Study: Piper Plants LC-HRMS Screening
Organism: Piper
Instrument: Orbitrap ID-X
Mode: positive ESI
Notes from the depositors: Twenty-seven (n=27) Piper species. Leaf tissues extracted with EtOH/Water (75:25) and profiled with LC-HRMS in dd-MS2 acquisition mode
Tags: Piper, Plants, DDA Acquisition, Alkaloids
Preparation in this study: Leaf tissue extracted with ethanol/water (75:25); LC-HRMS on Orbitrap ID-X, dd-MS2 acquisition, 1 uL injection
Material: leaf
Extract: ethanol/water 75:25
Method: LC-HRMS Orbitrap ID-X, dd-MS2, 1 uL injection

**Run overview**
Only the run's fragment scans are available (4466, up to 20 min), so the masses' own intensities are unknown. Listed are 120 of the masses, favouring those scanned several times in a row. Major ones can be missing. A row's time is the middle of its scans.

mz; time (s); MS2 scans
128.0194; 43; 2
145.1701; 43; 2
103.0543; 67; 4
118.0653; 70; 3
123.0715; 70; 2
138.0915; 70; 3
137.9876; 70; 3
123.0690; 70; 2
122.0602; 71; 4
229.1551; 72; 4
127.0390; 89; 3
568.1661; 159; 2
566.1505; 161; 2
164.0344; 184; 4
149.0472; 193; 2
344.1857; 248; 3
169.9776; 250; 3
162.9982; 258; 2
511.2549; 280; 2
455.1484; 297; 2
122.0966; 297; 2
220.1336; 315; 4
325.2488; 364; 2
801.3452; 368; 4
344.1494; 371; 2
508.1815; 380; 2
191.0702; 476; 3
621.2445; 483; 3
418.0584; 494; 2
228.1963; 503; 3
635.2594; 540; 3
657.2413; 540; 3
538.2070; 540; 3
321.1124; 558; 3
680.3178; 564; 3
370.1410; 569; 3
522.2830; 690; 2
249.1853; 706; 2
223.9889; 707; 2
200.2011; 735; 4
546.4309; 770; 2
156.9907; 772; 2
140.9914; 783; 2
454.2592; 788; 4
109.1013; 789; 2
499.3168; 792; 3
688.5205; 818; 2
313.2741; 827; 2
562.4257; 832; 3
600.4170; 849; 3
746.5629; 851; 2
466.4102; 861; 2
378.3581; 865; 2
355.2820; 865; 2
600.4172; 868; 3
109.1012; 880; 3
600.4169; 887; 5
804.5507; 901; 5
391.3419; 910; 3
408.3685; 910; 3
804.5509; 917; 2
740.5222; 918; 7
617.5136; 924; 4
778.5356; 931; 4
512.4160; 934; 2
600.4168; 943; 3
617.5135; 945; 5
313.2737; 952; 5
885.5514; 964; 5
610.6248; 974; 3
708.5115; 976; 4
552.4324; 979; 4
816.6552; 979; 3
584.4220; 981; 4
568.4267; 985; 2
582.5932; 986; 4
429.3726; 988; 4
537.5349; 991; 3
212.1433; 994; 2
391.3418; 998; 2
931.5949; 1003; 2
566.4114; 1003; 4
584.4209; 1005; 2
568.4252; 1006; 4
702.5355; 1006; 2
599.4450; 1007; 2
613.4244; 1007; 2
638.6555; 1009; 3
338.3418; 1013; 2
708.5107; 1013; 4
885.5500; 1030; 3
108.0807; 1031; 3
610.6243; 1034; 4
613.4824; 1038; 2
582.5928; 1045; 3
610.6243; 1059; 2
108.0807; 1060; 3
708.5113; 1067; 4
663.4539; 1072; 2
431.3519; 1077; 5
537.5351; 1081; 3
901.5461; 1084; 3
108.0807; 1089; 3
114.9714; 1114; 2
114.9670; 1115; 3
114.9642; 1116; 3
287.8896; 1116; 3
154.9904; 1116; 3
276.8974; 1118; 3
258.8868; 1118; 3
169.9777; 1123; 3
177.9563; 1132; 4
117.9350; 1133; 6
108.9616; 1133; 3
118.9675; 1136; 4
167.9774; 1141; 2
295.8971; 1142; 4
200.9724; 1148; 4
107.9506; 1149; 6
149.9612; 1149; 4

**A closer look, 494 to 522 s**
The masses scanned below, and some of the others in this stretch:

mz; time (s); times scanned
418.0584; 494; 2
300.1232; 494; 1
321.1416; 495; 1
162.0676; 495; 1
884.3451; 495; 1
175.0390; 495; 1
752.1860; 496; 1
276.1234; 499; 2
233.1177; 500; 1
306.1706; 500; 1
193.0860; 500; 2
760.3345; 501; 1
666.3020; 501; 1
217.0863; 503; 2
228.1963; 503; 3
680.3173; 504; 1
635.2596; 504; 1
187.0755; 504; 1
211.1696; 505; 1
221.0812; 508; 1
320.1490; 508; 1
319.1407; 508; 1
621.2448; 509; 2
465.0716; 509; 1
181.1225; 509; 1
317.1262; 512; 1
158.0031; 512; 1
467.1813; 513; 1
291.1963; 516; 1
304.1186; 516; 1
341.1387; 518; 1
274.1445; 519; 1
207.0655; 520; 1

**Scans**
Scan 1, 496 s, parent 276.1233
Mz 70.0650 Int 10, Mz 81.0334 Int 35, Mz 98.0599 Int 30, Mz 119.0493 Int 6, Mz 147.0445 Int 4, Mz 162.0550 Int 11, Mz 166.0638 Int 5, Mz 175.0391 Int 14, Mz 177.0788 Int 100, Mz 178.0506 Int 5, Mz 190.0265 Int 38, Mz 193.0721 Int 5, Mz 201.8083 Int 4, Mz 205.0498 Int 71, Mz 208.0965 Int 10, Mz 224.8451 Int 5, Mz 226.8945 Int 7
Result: Tentatively COc1cc2c(cc1C=CC(=O)N1CCCC1)OCO2 (C15H17NO4, [M+H]+). Confidence 0.58.
Annotated peaks:
- 70.0650 = C4H8N+
- 81.0334 = C5H5O+
- 98.0599 = C5H8NO+
- 119.0493 = C8H7O+
- 147.0445 = C9H7O2+
- 162.0550 = C9H8NO2+
- 175.0391 = C10H7O3+
- 177.0788 = C10H11NO2+•
- 178.0506 = C9H8NO3+
- 190.0265 = C10H6O4+•
- 205.0498 = C11H9O4+
- 208.0965 = C11H14NO3+
Chance of each structure for C15H17NO4 [M+H]+:
- 58% COc1cc2c(cc1C=CC(=O)N1CCCC1)OCO2
- 13% COc1cc(C=CC(=O)N2CCCC2)cc2c1OCO2
- 4% COc1cc2occc2c(OC)c1C(=O)C=CN(C)C
- 25% something else

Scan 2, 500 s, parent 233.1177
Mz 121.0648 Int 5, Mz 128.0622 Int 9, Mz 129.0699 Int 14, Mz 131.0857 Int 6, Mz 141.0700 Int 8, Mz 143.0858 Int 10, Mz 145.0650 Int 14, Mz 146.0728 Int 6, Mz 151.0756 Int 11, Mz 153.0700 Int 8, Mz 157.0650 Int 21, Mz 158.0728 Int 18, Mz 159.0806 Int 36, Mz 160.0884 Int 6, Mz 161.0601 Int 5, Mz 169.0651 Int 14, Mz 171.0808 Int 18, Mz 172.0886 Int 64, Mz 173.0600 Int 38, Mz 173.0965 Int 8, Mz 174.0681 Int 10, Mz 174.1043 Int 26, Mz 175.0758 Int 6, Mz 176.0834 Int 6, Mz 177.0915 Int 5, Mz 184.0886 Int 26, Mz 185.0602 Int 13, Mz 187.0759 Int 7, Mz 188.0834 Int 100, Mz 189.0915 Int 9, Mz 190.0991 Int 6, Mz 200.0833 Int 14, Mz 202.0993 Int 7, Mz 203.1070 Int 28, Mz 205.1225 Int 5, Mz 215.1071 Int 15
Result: The ion is C14H17O3+. Confidence 1.00.
Annotated peaks:
- 121.0648 = C8H9O+
- 129.0699 = C10H9+
- 131.0857 = C10H11+
- 141.0700 = C11H9+
- 143.0858 = C11H11+
- 145.0650 = C10H9O+
- 151.0756 = C9H11O2+
- 153.0700 = C12H9+
- 157.0650 = C11H9O+
- 158.0728 = C11H10O+•
- 159.0806 = C11H11O+
- 161.0601 = C10H9O2+
- 169.0651 = C12H9O+
- 171.0808 = C12H11O+
- 172.0886 = C12H12O+•
- 173.0600 = C11H9O2+
- 173.0965 = C12H13O+
- 174.1043 = C12H14O+•
- 175.0758 = C11H11O2+
- 177.0915 = C11H13O2+
- 184.0886 = C13H12O+•
- 185.0602 = C12H9O2+
- 187.0759 = C12H11O2+
- 188.0834 = C12H12O2+•
- 189.0915 = C12H13O2+
- 200.0833 = C13H12O2+•
- 203.1070 = C13H15O2+
- 205.1225 = C13H17O2+
- 215.1071 = C14H15O2+

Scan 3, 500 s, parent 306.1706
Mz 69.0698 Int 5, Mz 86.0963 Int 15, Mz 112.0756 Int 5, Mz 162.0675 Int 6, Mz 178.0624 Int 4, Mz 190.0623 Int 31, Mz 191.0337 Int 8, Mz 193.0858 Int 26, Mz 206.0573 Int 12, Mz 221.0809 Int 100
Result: Tentatively 1-piperidin-1-yl-3-(3,4,5-trimethoxyphenyl)prop-2-en-1-one, COc1cc(C=CC(=O)N2CCCCC2)cc(OC)c1OC (C17H23NO4, [M+H]+). Confidence 0.67. Class: Cinnamic acids and derivatives.
Annotated peaks:
- 69.0698 = C5H9+
- 86.0963 = C5H12N+
- 112.0756 = C6H10NO+
- 190.0623 = C11H10O3+•
- 191.0337 = C10H7O4+
- 193.0858 = C11H13O3+
- 206.0573 = C11H10O4+•
- 221.0809 = C12H13O4+
Chance of each structure for C17H23NO4 [M+H]+:
- 67% 1-piperidin-1-yl-3-(3,4,5-trimethoxyphenyl)prop-2-en-1-one, COc1cc(C=CC(=O)N2CCCCC2)cc(OC)c1OC
- 33% something else

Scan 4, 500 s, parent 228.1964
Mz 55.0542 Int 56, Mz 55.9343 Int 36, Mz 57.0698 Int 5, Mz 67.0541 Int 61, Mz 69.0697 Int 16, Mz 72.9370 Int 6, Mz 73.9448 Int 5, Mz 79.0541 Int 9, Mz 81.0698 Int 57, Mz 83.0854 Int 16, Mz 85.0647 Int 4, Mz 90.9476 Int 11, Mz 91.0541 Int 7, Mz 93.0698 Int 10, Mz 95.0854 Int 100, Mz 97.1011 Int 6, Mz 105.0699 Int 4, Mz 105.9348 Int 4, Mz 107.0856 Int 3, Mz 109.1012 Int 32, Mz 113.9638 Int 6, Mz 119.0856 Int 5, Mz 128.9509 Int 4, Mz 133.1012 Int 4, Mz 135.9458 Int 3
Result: The ion is C13H26NO2+. Confidence 1.00.
Annotated peaks:
- 55.0542 = C4H7+
- 57.0698 = C4H9+
- 67.0541 = C5H7+
- 69.0697 = C5H9+
- 79.0541 = C6H7+
- 81.0698 = C6H9+
- 83.0854 = C6H11+
- 91.0541 = C7H7+
- 93.0698 = C7H9+
- 95.0854 = C7H11+
- 97.1011 = C7H13+
- 105.0699 = C8H9+
- 109.1012 = C8H13+
- 119.0856 = C9H11+

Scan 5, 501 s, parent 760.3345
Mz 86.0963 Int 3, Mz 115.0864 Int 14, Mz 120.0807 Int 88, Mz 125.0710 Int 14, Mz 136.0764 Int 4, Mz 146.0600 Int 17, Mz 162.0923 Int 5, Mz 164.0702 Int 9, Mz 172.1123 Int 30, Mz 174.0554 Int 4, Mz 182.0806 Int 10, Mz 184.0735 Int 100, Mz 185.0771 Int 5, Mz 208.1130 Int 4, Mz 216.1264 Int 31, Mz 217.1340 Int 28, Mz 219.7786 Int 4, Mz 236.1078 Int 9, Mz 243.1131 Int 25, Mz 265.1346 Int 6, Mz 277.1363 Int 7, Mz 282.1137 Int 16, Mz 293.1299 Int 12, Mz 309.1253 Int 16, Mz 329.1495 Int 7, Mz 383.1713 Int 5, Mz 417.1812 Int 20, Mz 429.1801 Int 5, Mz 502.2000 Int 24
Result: Low-mass fragments fit 172.1123 C12H14N+, 125.0710 C6H9N2O+, 120.0807 C8H10N+, 115.0864 C5H11N2O+.

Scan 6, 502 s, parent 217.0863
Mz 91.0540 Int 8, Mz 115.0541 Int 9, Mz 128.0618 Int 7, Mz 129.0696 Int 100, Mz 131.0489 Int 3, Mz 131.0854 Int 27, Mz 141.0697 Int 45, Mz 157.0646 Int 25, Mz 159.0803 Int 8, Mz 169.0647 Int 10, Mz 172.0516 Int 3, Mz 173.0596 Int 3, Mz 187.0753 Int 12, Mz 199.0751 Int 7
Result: The ion is C13H13O3+. Confidence 1.00.
Annotated peaks:
- 91.0540 = C7H7+
- 115.0541 = C9H7+
- 129.0696 = C10H9+
- 131.0854 = C10H11+
- 141.0697 = C11H9+
- 157.0646 = C11H9O+
- 159.0803 = C11H11O+
- 169.0647 = C12H9O+
- 187.0753 = C12H11O2+
- 199.0751 = C13H11O2+
Chance of each structure for C13H14O4 [M+H-H2O]+:
- 10% OCC1C(CO)C2c3cc4c(cc3C12)OCO4
- 7% C=C1COCC1C(O)c1ccc2c(c1)OCO2
- 6% C=C1COC(c2ccc3c(c2)OCO3)C1CO
- 4% OC1c2cc3c(cc2CC2COCC21)OCO3 (in silico)
- 73% something else

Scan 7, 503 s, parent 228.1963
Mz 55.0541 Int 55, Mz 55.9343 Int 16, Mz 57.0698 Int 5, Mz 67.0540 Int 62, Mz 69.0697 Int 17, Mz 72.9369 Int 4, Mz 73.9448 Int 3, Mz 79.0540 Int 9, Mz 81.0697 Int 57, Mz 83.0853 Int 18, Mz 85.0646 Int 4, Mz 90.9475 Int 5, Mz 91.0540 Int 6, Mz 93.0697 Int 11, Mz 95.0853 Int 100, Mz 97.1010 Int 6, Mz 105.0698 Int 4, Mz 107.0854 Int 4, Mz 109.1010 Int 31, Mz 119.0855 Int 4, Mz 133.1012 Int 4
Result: The ion is C13H26NO2+. Confidence 1.00.
Annotated peaks:
- 55.0541 = C4H7+
- 57.0698 = C4H9+
- 67.0540 = C5H7+
- 69.0697 = C5H9+
- 79.0540 = C6H7+
- 81.0697 = C6H9+
- 83.0853 = C6H11+
- 91.0540 = C7H7+
- 93.0697 = C7H9+
- 95.0853 = C7H11+
- 97.1010 = C7H13+
- 105.0698 = C8H9+
- 109.1010 = C8H13+
- 119.0855 = C9H11+

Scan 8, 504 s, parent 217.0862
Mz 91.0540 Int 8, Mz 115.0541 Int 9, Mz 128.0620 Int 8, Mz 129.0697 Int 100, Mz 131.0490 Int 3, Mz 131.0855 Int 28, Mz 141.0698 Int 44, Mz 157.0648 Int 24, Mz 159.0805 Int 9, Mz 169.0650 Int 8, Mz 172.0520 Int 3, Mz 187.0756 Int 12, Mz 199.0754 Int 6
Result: The ion is C13H13O3+. Confidence 1.00.
Annotated peaks:
- 91.0540 = C7H7+
- 115.0541 = C9H7+
- 129.0697 = C10H9+
- 131.0855 = C10H11+
- 141.0698 = C11H9+
- 157.0648 = C11H9O+
- 159.0805 = C11H11O+
- 169.0650 = C12H9O+
- 187.0756 = C12H11O2+
- 199.0754 = C13H11O2+
Chance of each structure for C13H14O4 [M+H-H2O]+:
- 10% OCC1C(CO)C2c3cc4c(cc3C12)OCO4
- 7% C=C1COCC1C(O)c1ccc2c(c1)OCO2
- 6% C=C1COC(c2ccc3c(c2)OCO3)C1CO
- 4% OC1c2cc3c(cc2CC2COCC21)OCO3 (in silico)
- 73% something else

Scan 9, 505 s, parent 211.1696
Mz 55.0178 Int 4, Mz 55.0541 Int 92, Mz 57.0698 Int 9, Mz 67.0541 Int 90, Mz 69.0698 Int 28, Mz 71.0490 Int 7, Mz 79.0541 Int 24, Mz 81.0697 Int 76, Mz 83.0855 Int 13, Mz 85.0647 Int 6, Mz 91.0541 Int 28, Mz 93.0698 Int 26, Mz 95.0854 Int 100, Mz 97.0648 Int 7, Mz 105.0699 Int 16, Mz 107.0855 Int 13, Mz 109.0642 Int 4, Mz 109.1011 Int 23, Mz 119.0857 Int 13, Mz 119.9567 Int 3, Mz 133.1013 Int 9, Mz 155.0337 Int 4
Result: The ion is C13H23O2+. Confidence 1.00.
Annotated peaks:
- 55.0178 = C3H3O+
- 55.0541 = C4H7+
- 57.0698 = C4H9+
- 67.0541 = C5H7+
- 69.0698 = C5H9+
- 71.0490 = C4H7O+
- 79.0541 = C6H7+
- 81.0697 = C6H9+
- 83.0855 = C6H11+
- 85.0647 = C5H9O+
- 91.0541 = C7H7+
- 93.0698 = C7H9+
- 95.0854 = C7H11+
- 97.0648 = C6H9O+
- 105.0699 = C8H9+
- 107.0855 = C8H11+
- 109.1011 = C8H13+
- 133.1013 = C10H13+

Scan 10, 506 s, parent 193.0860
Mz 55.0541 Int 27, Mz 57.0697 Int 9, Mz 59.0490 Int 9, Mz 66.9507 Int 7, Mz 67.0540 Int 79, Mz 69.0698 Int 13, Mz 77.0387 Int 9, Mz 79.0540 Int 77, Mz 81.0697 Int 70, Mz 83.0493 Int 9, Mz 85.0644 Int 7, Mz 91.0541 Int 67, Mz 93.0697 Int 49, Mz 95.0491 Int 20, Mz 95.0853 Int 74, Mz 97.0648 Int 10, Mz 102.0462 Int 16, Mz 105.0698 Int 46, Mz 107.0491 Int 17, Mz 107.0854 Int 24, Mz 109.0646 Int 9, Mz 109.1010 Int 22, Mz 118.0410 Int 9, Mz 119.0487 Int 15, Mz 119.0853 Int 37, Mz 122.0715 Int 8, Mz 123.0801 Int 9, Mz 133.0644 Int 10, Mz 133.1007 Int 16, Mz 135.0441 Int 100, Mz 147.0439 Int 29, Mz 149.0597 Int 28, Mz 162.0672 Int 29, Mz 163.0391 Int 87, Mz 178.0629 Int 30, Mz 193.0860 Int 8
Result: The ion is C11H13O3+. Confidence 0.99.
Annotated peaks:
- 55.0541 = C4H7+
- 57.0697 = C4H9+
- 59.0490 = C3H7O+
- 67.0540 = C5H7+
- 69.0698 = C5H9+
- 77.0387 = C6H5+
- 79.0540 = C6H7+
- 81.0697 = C6H9+
- 83.0493 = C5H7O+
- 85.0644 = C5H9O+
- 91.0541 = C7H7+
- 93.0697 = C7H9+
- 95.0491 = C6H7O+
- 95.0853 = C7H11+
- 97.0648 = C6H9O+
- 102.0462 = C8H6+•
- 105.0698 = C8H9+
- 107.0491 = C7H7O+
- 107.0854 = C8H11+
- 109.0646 = C7H9O+
- 109.1010 = C8H13+
- 119.0487 = C8H7O+
- 119.0853 = C9H11+
- 123.0801 = C8H11O+
- 133.0644 = C9H9O+
- 135.0441 = C8H7O2+
- 147.0439 = C9H7O2+
- 149.0597 = C9H9O2+
- 162.0672 = C10H10O2+•
- 163.0391 = C9H7O3+
- 178.0629 = C10H10O3+•
- 193.0860 = C11H13O3+ (precursor)

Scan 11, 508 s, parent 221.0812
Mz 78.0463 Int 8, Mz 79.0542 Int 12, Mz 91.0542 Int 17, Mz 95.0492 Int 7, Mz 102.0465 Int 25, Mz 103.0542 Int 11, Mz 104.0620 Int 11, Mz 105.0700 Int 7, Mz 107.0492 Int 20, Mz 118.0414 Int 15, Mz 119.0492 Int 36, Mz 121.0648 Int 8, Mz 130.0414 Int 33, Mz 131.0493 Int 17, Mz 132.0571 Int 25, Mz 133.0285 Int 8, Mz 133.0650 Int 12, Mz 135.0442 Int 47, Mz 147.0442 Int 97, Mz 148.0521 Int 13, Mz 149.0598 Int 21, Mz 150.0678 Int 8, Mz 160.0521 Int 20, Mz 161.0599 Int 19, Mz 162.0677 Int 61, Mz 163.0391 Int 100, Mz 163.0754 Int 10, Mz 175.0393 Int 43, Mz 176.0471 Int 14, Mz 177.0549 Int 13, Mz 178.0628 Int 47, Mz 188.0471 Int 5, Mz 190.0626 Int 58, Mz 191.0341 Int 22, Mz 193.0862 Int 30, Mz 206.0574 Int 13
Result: The ion is C12H13O4+. Confidence 1.00. Class: Cinnamic acids and derivatives.
Annotated peaks:
- 79.0542 = C6H7+
- 91.0542 = C7H7+
- 95.0492 = C6H7O+
- 102.0465 = C8H6+•
- 103.0542 = C8H7+
- 104.0620 = C8H8+•
- 105.0700 = C8H9+
- 107.0492 = C7H7O+
- 118.0414 = C8H6O+•
- 119.0492 = C8H7O+
- 121.0648 = C8H9O+
- 130.0414 = C9H6O+•
- 131.0493 = C9H7O+
- 132.0571 = C9H8O+•
- 133.0285 = C8H5O2+
- 133.0650 = C9H9O+
- 135.0442 = C8H7O2+
- 147.0442 = C9H7O2+
- 148.0521 = C9H8O2+•
- 149.0598 = C9H9O2+
- 160.0521 = C10H8O2+•
- 161.0599 = C10H9O2+
- 162.0677 = C10H10O2+•
- 163.0391 = C9H7O3+
- 163.0754 = C10H11O2+
- 175.0393 = C10H7O3+
- 176.0471 = C10H8O3+•
- 177.0549 = C10H9O3+
- 178.0628 = C10H10O3+•
- 190.0626 = C11H10O3+•
- 191.0341 = C10H7O4+
- 193.0862 = C11H13O3+
- 206.0574 = C11H10O4+•

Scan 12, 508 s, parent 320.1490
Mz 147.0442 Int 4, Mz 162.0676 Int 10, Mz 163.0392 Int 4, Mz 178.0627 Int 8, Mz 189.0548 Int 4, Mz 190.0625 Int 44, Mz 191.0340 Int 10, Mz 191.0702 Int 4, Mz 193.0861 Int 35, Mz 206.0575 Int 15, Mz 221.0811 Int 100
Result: C17H21NO5, seen as [M+H]+. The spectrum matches Dihydropiplartine, COc1cc(C=CC(=O)N2CCCCC2=O)cc(OC)c1OC (MSI level 2).
Annotated peaks:
- 147.0442 = C9H7O2+ coumaroyl acylium
- 162.0676 = C10H10O2+•
- 163.0392 = C9H7O3+ caffeoyl acylium
- 189.0548 = C11H9O3+
- 190.0625 = C11H10O3+•
- 193.0861 = C11H13O3+ (*C=Cc1cc(OC)c(OC)c(OC)c1)
- 206.0575 = C11H10O4+•
- 221.0811 = C12H13O4+ (*C(=O)C=Cc1cc(OC)c(OC)c(OC)c1)

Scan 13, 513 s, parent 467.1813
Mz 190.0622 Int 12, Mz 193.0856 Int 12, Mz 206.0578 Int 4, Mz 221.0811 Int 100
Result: The ion is C25H27N2O7+. Confidence 0.97.
Annotated peaks:
- 190.0622 = C11H10O3+•
- 193.0856 = C11H13O3+
- 221.0811 = C12H13O4+

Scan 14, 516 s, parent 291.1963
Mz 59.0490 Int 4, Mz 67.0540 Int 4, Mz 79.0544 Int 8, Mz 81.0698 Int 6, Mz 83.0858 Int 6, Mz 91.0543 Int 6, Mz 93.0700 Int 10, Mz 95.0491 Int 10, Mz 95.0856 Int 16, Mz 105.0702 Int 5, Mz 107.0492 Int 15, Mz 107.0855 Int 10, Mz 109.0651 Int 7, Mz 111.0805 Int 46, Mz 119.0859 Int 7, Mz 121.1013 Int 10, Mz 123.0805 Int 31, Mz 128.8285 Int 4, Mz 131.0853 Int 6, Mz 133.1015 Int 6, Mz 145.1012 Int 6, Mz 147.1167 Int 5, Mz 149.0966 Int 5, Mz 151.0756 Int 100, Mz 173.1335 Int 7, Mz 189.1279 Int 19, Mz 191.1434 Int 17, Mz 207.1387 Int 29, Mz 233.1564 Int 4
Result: The ion is C18H27O3+. Confidence 0.97.
Annotated peaks:
- 79.0544 = C6H7+
- 81.0698 = C6H9+
- 83.0858 = C6H11+
- 91.0543 = C7H7+
- 93.0700 = C7H9+
- 95.0491 = C6H7O+
- 95.0856 = C7H11+
- 105.0702 = C8H9+
- 107.0492 = C7H7O+
- 107.0855 = C8H11+
- 109.0651 = C7H9O+
- 111.0805 = C7H11O+
- 119.0859 = C9H11+
- 121.1013 = C9H13+
- 123.0805 = C8H11O+
- 131.0853 = C10H11+
- 133.1015 = C10H13+
- 145.1012 = C11H13+
- 147.1167 = C11H15+
- 149.0966 = C10H13O+
- 151.0756 = C9H11O2+
- 189.1279 = C13H17O+
- 191.1434 = C13H19O+

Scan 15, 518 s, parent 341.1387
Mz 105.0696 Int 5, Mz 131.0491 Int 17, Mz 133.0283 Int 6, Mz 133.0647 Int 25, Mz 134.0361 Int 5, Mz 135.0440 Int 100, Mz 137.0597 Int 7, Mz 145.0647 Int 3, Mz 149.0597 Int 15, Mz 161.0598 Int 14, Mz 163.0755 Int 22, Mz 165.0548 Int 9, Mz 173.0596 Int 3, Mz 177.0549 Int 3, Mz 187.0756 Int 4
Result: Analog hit: Knemolic acid B | O=C(O)c1c(O)cccc1CCCCCCc1ccc2c(c1)OCO2 | [M+H-H2O]+ | delta +15.9949 | +O. Ion formula C20H21O5+. Reads as an extra oxygen (hydroxylated or oxidized form). Treat the relationship as a lead only.
Annotated peaks:
- 105.0696 = C8H9+
- 131.0491 = C9H7O+
- 133.0647 = C9H9O+
- 135.0440 = C8H7O2+
- 137.0597 = C8H9O2+
- 145.0647 = C10H9O+
- 149.0597 = C9H9O2+
- 161.0598 = C10H9O2+
- 163.0755 = C10H11O2+
- 165.0548 = C9H9O3+
- 173.0596 = C11H9O2+
- 177.0549 = C10H9O3+
- 187.0756 = C12H11O2+

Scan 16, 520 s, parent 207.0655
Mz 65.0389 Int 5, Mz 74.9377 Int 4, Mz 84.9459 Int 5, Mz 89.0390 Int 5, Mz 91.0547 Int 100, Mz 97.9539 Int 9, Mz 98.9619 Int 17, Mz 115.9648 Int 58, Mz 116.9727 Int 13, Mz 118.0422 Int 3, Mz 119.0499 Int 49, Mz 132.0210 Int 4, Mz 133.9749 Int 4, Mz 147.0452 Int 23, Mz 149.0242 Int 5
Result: The ion is C11H11O4+. Confidence 1.00.
Annotated peaks:
- 65.0389 = C5H5+
- 89.0390 = C7H5+
- 91.0547 = C7H7+
- 119.0499 = C8H7O+

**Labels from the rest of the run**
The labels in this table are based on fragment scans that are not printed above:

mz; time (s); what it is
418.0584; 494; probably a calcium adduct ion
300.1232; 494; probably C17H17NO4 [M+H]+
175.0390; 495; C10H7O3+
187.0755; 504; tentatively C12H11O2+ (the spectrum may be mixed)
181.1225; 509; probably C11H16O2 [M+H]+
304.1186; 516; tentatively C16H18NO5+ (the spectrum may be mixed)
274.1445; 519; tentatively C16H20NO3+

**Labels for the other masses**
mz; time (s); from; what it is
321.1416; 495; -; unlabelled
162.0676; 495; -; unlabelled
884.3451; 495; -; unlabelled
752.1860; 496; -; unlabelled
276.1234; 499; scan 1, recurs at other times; tentatively COc1cc2c(cc1C=CC(=O)N1CCCC1)OCO2, C15H17NO4 [M+H]+ (perhaps background, or a peak's tail)
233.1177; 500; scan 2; C14H17O3+
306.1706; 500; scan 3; tentatively 1-piperidin-1-yl-3-(3,4,5-trimethoxyphenyl)prop-2-en-1-one, C17H23NO4 [M+H]+
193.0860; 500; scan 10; C11H13O3+
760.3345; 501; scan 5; unlabelled
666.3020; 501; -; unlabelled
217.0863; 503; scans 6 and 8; C13H13O3+
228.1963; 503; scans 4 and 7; C13H26NO2+
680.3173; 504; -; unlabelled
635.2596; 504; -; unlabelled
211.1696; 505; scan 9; C13H23O2+
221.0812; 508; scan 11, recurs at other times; C12H13O4+ (perhaps background, or a peak's tail)
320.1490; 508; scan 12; putatively Dihydropiplartine, C17H21NO5 [M+H]+
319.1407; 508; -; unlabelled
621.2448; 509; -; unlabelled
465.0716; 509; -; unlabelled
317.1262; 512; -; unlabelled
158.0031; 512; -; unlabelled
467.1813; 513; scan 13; C25H27N2O7+
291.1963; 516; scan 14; C18H27O3+
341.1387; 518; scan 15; C20H21O5+
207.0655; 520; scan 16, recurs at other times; C11H11O4+ (perhaps background, or a peak's tail)